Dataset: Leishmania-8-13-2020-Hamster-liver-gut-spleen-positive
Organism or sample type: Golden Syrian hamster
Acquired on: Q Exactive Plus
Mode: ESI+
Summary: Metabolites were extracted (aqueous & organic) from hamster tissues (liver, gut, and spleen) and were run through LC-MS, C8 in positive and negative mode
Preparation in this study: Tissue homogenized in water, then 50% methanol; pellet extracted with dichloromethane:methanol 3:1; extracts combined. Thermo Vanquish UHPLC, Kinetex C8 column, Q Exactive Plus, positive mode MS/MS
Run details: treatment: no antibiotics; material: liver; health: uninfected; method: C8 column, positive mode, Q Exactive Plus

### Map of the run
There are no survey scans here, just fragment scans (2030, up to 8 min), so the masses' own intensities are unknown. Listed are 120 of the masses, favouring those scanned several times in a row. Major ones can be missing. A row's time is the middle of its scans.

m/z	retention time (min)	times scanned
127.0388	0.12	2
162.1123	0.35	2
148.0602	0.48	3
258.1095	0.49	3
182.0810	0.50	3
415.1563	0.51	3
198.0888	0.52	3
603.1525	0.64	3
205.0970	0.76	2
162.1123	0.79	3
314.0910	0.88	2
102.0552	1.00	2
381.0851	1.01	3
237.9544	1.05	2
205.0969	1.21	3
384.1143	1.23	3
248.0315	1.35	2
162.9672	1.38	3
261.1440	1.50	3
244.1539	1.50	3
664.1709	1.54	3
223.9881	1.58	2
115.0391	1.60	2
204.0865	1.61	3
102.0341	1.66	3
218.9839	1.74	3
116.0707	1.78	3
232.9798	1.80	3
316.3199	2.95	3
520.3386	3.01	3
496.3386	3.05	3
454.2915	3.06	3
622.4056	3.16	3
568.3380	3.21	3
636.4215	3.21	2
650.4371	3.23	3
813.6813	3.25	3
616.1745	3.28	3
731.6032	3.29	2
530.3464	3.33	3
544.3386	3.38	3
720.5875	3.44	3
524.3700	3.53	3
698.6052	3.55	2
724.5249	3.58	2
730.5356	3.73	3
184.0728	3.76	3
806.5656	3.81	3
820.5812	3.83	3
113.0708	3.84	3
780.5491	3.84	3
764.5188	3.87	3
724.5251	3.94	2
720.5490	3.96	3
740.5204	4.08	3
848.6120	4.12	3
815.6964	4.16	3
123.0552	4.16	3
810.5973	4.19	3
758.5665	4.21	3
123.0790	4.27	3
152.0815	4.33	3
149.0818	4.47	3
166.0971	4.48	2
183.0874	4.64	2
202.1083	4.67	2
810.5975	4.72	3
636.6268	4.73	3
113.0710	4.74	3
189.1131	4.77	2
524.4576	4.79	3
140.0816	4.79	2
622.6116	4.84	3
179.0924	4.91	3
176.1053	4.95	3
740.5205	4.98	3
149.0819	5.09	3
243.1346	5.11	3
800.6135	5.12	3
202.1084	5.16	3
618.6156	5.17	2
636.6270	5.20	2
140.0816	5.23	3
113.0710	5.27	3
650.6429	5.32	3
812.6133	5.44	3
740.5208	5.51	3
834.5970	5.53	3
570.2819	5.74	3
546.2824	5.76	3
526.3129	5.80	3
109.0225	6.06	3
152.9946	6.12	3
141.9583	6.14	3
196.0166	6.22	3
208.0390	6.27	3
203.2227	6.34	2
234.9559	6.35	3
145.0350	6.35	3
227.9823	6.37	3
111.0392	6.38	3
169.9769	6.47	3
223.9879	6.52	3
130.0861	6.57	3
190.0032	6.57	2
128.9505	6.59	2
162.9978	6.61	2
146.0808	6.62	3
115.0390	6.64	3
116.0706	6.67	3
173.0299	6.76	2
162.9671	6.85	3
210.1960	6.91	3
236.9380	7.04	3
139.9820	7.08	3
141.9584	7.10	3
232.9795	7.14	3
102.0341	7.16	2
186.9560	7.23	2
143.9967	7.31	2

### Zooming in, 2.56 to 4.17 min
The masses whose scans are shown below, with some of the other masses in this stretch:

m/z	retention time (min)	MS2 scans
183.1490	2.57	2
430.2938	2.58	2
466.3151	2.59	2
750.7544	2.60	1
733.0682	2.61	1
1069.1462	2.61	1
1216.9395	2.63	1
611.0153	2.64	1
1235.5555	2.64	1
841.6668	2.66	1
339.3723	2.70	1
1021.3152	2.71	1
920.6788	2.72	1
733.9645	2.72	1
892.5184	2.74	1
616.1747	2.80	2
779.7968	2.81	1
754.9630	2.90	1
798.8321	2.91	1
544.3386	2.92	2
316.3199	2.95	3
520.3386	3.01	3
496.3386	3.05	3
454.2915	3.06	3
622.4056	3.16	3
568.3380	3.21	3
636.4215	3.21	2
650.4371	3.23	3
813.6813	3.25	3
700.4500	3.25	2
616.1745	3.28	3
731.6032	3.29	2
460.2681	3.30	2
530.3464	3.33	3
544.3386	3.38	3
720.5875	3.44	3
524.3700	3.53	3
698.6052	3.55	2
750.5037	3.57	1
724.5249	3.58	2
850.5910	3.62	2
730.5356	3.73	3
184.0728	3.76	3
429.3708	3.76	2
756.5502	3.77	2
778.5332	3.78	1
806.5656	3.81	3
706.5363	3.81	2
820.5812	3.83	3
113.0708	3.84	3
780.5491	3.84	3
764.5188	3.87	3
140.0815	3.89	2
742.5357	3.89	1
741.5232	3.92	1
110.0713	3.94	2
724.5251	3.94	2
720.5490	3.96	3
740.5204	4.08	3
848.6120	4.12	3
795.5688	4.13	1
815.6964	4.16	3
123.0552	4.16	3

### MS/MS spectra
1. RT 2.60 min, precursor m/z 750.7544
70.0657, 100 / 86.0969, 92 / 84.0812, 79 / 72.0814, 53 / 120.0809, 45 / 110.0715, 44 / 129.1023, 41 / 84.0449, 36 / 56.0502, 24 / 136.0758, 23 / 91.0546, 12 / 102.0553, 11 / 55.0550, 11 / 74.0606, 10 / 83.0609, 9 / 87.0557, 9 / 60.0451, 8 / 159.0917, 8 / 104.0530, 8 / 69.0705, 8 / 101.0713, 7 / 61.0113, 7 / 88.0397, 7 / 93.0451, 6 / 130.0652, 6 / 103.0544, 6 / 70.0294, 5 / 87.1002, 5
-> Fragments with one fitting formula: 120.0809 C8H10N+, 86.0969 C5H12N+, 84.0812 C5H10N+, 72.0814 C4H10N+, 70.0657 C4H8N+.

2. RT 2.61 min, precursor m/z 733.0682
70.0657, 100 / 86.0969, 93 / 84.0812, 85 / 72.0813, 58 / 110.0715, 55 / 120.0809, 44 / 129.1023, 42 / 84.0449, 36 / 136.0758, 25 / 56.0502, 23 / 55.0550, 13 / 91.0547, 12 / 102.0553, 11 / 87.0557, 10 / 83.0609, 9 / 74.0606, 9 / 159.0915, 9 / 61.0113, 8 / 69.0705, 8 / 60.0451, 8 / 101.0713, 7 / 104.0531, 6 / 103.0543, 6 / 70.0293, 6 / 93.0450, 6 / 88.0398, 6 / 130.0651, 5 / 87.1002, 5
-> Fragments with one fitting formula: 110.0715 C5H8N3+, 86.0969 C5H12N+, 84.0812 C5H10N+, 72.0813 C4H10N+, 70.0657 C4H8N+.

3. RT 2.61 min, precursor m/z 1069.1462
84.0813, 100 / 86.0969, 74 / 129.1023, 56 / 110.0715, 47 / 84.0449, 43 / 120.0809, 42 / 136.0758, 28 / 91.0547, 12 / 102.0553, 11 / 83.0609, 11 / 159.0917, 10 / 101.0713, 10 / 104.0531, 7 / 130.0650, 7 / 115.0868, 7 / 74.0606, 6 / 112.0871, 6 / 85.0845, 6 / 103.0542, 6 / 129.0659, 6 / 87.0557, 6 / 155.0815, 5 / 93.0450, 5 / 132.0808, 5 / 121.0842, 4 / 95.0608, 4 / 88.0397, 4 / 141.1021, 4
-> Fragments with one fitting formula: 120.0809 C8H10N+, 110.0715 C5H8N3+, 86.0969 C5H12N+, 84.0813 C5H10N+, 84.0449 C4H6NO+.

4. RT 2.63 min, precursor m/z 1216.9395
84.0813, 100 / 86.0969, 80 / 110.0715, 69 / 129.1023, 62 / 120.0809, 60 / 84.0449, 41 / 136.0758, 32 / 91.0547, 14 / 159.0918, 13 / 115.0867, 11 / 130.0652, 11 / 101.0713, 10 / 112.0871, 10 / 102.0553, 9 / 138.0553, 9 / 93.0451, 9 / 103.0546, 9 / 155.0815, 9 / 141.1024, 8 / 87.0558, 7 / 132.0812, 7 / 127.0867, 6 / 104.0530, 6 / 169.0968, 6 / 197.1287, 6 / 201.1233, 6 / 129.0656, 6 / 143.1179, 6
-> Fragments with one fitting formula: 120.0809 C8H10N+, 110.0715 C5H8N3+, 86.0969 C5H12N+, 84.0813 C5H10N+, 84.0449 C4H6NO+.

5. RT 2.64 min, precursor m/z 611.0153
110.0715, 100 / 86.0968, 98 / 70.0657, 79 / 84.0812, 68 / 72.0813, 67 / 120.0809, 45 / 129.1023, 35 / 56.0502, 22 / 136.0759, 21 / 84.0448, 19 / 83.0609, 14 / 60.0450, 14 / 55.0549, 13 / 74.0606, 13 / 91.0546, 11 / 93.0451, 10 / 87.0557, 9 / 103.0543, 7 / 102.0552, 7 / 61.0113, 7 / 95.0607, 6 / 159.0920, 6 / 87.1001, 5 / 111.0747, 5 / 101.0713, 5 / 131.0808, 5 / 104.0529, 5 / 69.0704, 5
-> Fragments with one fitting formula: 110.0715 C5H8N3+, 86.0968 C5H12N+, 84.0812 C5H10N+, 72.0813 C4H10N+, 70.0657 C4H8N+.

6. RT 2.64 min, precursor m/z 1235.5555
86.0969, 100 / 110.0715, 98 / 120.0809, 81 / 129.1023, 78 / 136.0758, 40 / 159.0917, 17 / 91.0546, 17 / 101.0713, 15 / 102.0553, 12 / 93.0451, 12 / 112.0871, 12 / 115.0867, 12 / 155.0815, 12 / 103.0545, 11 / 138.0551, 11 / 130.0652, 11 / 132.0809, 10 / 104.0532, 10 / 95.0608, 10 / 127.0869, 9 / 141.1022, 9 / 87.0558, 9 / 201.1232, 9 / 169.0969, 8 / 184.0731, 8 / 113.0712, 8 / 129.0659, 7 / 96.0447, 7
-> Fragments with one fitting formula: 159.0917 C10H11N2+, 120.0809 C8H10N+, 110.0715 C5H8N3+, 91.0546 C7H7+, 86.0969 C5H12N+.

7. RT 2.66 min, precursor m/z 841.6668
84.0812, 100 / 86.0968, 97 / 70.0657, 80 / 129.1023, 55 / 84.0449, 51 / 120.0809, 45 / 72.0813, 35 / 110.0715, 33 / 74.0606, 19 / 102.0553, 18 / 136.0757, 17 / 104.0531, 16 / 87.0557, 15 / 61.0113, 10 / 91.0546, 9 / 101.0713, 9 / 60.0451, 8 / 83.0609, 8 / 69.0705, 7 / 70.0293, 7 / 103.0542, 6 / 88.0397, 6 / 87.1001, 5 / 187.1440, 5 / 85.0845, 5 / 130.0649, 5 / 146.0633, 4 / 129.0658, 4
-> Fragments with one fitting formula: 120.0809 C8H10N+, 86.0968 C5H12N+, 84.0812 C5H10N+, 84.0449 C4H6NO+, 70.0657 C4H8N+.

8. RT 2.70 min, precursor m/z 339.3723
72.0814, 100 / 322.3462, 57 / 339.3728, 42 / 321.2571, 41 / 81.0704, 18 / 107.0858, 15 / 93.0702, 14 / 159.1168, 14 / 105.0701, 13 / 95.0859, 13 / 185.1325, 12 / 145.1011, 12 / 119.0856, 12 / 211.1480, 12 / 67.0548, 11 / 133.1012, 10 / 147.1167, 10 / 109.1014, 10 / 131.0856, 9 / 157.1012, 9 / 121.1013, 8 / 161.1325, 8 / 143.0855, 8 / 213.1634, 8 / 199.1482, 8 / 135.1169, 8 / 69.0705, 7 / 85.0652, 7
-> Tentative composition C22H47N2+.
Possible structures for C22H46N2 [M+H]+ (probability): N'-[(Z)-octadec-9-enyl]butane-1,4-diamine, CCCCCCCCC=CCCCCCCCCNCCCCN 0.18; none of these 0.82

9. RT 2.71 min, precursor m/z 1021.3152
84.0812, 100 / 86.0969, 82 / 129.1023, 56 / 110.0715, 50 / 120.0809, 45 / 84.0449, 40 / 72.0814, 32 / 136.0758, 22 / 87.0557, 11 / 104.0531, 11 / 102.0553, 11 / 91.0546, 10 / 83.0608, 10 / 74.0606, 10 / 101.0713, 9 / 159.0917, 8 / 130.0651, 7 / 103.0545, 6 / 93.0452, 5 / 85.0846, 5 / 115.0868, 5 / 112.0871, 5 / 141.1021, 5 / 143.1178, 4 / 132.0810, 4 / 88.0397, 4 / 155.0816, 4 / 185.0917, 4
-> Fragments with one fitting formula: 120.0809 C8H10N+, 110.0715 C5H8N3+, 86.0969 C5H12N+, 84.0812 C5H10N+, 84.0449 C4H6NO+.

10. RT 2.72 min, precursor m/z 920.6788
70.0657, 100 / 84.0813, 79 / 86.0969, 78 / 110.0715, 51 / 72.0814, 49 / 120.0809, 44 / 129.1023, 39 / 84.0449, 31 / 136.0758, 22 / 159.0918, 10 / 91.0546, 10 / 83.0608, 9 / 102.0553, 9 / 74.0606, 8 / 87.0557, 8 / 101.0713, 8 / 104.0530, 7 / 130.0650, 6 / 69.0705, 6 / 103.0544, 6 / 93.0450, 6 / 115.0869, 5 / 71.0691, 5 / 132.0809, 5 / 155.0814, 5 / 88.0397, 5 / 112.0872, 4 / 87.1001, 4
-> Fragments with one fitting formula: 110.0715 C5H8N3+, 86.0969 C5H12N+, 84.0813 C5H10N+, 72.0814 C4H10N+, 70.0657 C4H8N+.

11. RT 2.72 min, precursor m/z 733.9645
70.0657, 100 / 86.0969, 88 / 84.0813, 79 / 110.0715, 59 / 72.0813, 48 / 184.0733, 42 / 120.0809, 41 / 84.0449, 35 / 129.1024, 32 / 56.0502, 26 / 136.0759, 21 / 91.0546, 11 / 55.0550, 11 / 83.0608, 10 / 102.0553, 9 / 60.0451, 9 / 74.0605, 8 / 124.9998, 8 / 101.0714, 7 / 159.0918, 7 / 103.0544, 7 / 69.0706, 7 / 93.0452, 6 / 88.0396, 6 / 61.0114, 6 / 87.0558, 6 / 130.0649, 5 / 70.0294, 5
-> Fragments with one fitting formula: 110.0715 C5H8N3+, 86.0969 C5H12N+, 84.0813 C5H10N+, 72.0813 C4H10N+, 70.0657 C4H8N+.

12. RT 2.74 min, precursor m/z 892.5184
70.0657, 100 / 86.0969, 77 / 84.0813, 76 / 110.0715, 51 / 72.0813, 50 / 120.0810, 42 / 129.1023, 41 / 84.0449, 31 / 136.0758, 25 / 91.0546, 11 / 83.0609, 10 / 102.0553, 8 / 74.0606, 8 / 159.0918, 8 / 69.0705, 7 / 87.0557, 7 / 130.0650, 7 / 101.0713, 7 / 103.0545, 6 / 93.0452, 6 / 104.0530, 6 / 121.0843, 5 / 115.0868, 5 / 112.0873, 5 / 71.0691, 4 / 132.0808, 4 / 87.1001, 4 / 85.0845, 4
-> Tentative composition C47H70N7O10+.

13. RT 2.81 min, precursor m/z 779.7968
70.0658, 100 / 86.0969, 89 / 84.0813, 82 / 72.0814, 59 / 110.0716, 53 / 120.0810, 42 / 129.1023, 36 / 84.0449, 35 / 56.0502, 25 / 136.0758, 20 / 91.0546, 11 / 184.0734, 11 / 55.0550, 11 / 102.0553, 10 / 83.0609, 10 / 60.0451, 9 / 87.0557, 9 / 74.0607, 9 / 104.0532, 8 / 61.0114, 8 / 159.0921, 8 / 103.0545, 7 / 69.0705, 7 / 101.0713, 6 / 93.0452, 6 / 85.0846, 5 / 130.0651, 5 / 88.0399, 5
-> Fragments with one fitting formula: 110.0716 C5H8N3+, 86.0969 C5H12N+, 84.0813 C5H10N+, 72.0814 C4H10N+, 70.0658 C4H8N+.

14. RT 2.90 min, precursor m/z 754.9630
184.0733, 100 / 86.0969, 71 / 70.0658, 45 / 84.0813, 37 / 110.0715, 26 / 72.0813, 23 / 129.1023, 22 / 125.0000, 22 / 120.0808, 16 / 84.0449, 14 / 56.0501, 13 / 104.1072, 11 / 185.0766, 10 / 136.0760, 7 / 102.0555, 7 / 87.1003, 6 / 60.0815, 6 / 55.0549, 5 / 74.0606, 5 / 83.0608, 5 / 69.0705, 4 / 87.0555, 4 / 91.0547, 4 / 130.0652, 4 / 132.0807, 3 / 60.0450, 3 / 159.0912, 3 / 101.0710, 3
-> Fragments with one fitting formula: 110.0715 C5H8N3+, 86.0969 C5H12N+, 84.0813 C5H10N+, 72.0813 C4H10N+, 70.0658 C4H8N+.

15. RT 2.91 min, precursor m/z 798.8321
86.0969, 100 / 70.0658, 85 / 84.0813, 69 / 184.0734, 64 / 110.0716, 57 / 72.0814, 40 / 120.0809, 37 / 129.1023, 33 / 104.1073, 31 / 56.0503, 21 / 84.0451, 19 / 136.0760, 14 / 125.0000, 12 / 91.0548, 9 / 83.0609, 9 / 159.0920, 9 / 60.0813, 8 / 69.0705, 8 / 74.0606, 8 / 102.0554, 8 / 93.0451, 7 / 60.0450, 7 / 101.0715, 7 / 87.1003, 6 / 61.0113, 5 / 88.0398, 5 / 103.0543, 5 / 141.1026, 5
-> Fragments with one fitting formula: 110.0716 C5H8N3+, 86.0969 C5H12N+, 84.0813 C5H10N+, 72.0814 C4H10N+, 70.0658 C4H8N+.

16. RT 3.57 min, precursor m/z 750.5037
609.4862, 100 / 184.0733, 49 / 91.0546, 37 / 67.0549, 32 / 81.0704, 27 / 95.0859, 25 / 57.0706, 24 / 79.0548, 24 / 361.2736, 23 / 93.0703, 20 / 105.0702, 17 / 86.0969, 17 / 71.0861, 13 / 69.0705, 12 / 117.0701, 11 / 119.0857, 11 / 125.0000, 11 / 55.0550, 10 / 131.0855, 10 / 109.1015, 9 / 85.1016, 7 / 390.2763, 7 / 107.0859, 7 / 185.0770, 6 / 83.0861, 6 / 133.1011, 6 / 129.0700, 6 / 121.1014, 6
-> Losses from the precursor: C2H8NO4P to 609.4862. Tentative composition C42H73NO8P+. Likely class: Glycerophospholipids.

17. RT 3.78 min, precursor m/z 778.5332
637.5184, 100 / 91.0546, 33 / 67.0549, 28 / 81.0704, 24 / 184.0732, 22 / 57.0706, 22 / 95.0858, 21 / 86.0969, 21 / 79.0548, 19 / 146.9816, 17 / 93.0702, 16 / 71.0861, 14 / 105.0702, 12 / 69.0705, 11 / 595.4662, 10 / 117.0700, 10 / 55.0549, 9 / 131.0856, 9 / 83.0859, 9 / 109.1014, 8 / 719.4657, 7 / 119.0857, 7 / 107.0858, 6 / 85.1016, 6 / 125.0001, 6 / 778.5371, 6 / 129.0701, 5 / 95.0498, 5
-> Losses from the precursor: C2H8NO4P to 637.5184. Composition C44H77NO8P+; not identified further. Likely class: Glycerophospholipids.

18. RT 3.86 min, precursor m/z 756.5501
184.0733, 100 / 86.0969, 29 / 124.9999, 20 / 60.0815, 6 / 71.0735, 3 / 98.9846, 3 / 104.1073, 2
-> Level 3: PC 34:3 | C42H78NO8P | [M+H]+. Sum composition; the individual chains are not resolved.

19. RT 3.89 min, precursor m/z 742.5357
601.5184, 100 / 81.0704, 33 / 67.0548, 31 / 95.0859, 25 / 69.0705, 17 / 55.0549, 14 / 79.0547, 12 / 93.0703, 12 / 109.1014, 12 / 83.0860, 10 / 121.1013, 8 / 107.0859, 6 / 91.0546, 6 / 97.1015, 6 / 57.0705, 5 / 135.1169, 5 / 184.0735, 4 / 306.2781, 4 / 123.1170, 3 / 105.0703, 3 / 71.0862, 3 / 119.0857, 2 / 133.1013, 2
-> Losses from the precursor: C2H8NO4P to 601.5184. Tentative composition C39H78NNaO8P+. Likely class: Glycerophospholipids. Another ion of the same compound would help confirm this.

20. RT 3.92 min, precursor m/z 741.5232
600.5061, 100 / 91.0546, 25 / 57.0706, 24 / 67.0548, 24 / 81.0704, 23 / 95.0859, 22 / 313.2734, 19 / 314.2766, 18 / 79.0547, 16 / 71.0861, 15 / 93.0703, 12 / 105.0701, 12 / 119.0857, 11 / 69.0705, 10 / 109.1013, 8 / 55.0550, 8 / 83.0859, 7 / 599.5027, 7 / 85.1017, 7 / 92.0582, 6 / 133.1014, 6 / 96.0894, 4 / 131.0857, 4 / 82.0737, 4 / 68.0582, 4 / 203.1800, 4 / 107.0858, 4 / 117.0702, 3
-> Losses from the precursor: C2H8NO4P to 600.5061. Composition C41H75NO8P+; not identified further. Likely class: Glycerophospholipids. The selected precursor is its M+1 isotope peak.

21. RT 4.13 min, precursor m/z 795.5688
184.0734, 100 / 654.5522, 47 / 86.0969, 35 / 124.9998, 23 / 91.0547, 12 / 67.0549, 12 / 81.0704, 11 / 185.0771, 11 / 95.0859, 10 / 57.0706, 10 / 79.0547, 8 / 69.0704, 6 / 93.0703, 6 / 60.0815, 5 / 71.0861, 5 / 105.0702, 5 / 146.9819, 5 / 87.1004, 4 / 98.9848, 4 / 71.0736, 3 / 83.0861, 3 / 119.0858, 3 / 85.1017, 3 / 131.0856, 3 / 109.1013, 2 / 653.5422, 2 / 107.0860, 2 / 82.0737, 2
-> Losses from the precursor: C2H8NO4P to 654.5522. Fragments with one fitting formula: 95.0859 C7H11+, 91.0547 C7H7+, 86.0969 C5H12N+, 81.0704 C6H9+, 67.0549 C5H7+.

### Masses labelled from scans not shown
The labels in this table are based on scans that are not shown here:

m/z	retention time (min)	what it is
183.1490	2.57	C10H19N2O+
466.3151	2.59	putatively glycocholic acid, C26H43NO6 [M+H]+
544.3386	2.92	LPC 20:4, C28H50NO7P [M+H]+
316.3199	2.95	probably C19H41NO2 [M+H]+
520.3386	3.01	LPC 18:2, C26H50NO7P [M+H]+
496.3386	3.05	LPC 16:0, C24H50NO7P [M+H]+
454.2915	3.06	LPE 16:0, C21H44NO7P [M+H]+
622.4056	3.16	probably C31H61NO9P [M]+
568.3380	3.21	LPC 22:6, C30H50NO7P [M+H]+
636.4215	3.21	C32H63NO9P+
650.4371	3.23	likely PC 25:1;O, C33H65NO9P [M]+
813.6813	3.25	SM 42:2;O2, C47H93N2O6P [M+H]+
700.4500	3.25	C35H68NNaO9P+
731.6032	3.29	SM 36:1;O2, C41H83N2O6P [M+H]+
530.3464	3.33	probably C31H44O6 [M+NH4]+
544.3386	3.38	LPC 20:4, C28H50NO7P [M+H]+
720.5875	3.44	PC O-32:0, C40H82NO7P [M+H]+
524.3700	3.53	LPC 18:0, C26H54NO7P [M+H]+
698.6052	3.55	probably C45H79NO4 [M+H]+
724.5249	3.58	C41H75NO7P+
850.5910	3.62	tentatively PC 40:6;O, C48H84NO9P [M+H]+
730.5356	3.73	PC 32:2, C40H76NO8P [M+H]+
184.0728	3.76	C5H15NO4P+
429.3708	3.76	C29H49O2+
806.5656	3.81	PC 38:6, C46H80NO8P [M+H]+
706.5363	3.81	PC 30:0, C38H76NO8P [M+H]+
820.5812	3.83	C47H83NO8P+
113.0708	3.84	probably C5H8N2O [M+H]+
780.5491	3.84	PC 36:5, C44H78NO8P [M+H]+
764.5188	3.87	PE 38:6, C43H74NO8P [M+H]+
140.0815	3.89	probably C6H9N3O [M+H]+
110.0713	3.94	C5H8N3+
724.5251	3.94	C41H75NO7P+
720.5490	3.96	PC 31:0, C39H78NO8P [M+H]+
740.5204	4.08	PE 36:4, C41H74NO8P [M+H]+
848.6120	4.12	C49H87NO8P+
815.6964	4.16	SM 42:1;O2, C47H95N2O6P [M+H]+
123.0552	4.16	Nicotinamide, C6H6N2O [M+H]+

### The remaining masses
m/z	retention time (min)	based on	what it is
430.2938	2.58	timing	probably [M+H-2H2O]+ of the molecule that gives 466.3151 (putatively glycocholic acid)
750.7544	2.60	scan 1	not assigned
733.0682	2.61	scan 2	not assigned
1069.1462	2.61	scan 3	not assigned
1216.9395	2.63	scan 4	not assigned
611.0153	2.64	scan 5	not assigned
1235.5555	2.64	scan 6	not assigned
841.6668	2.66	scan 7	not assigned
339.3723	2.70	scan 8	tentatively C22H47N2+
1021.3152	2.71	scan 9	not assigned
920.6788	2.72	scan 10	not assigned
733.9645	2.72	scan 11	not assigned
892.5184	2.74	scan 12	tentatively C47H70N7O10+
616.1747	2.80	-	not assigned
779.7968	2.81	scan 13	not assigned
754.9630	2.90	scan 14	not assigned
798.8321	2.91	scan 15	not assigned
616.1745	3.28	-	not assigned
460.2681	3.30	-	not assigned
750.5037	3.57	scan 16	tentatively C42H73NO8P+
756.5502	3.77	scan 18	PC 34:3, C42H78NO8P [M+H]+
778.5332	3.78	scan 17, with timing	C44H77NO8P+, though it may just be [M+Na]+ of the molecule that gives 756.5502 (PC 34:3)
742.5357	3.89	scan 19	tentatively C39H78NNaO8P+
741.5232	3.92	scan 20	perhaps an isotope peak of C41H75NO8P+
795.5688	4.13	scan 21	not assigned

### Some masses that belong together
- At 2.59 min, 2 masses probably come from one molecule, putatively glycocholic acid (C26H43NO6): 466.3151 [M+H]+ and 430.2938 [M+H-2H2O]+.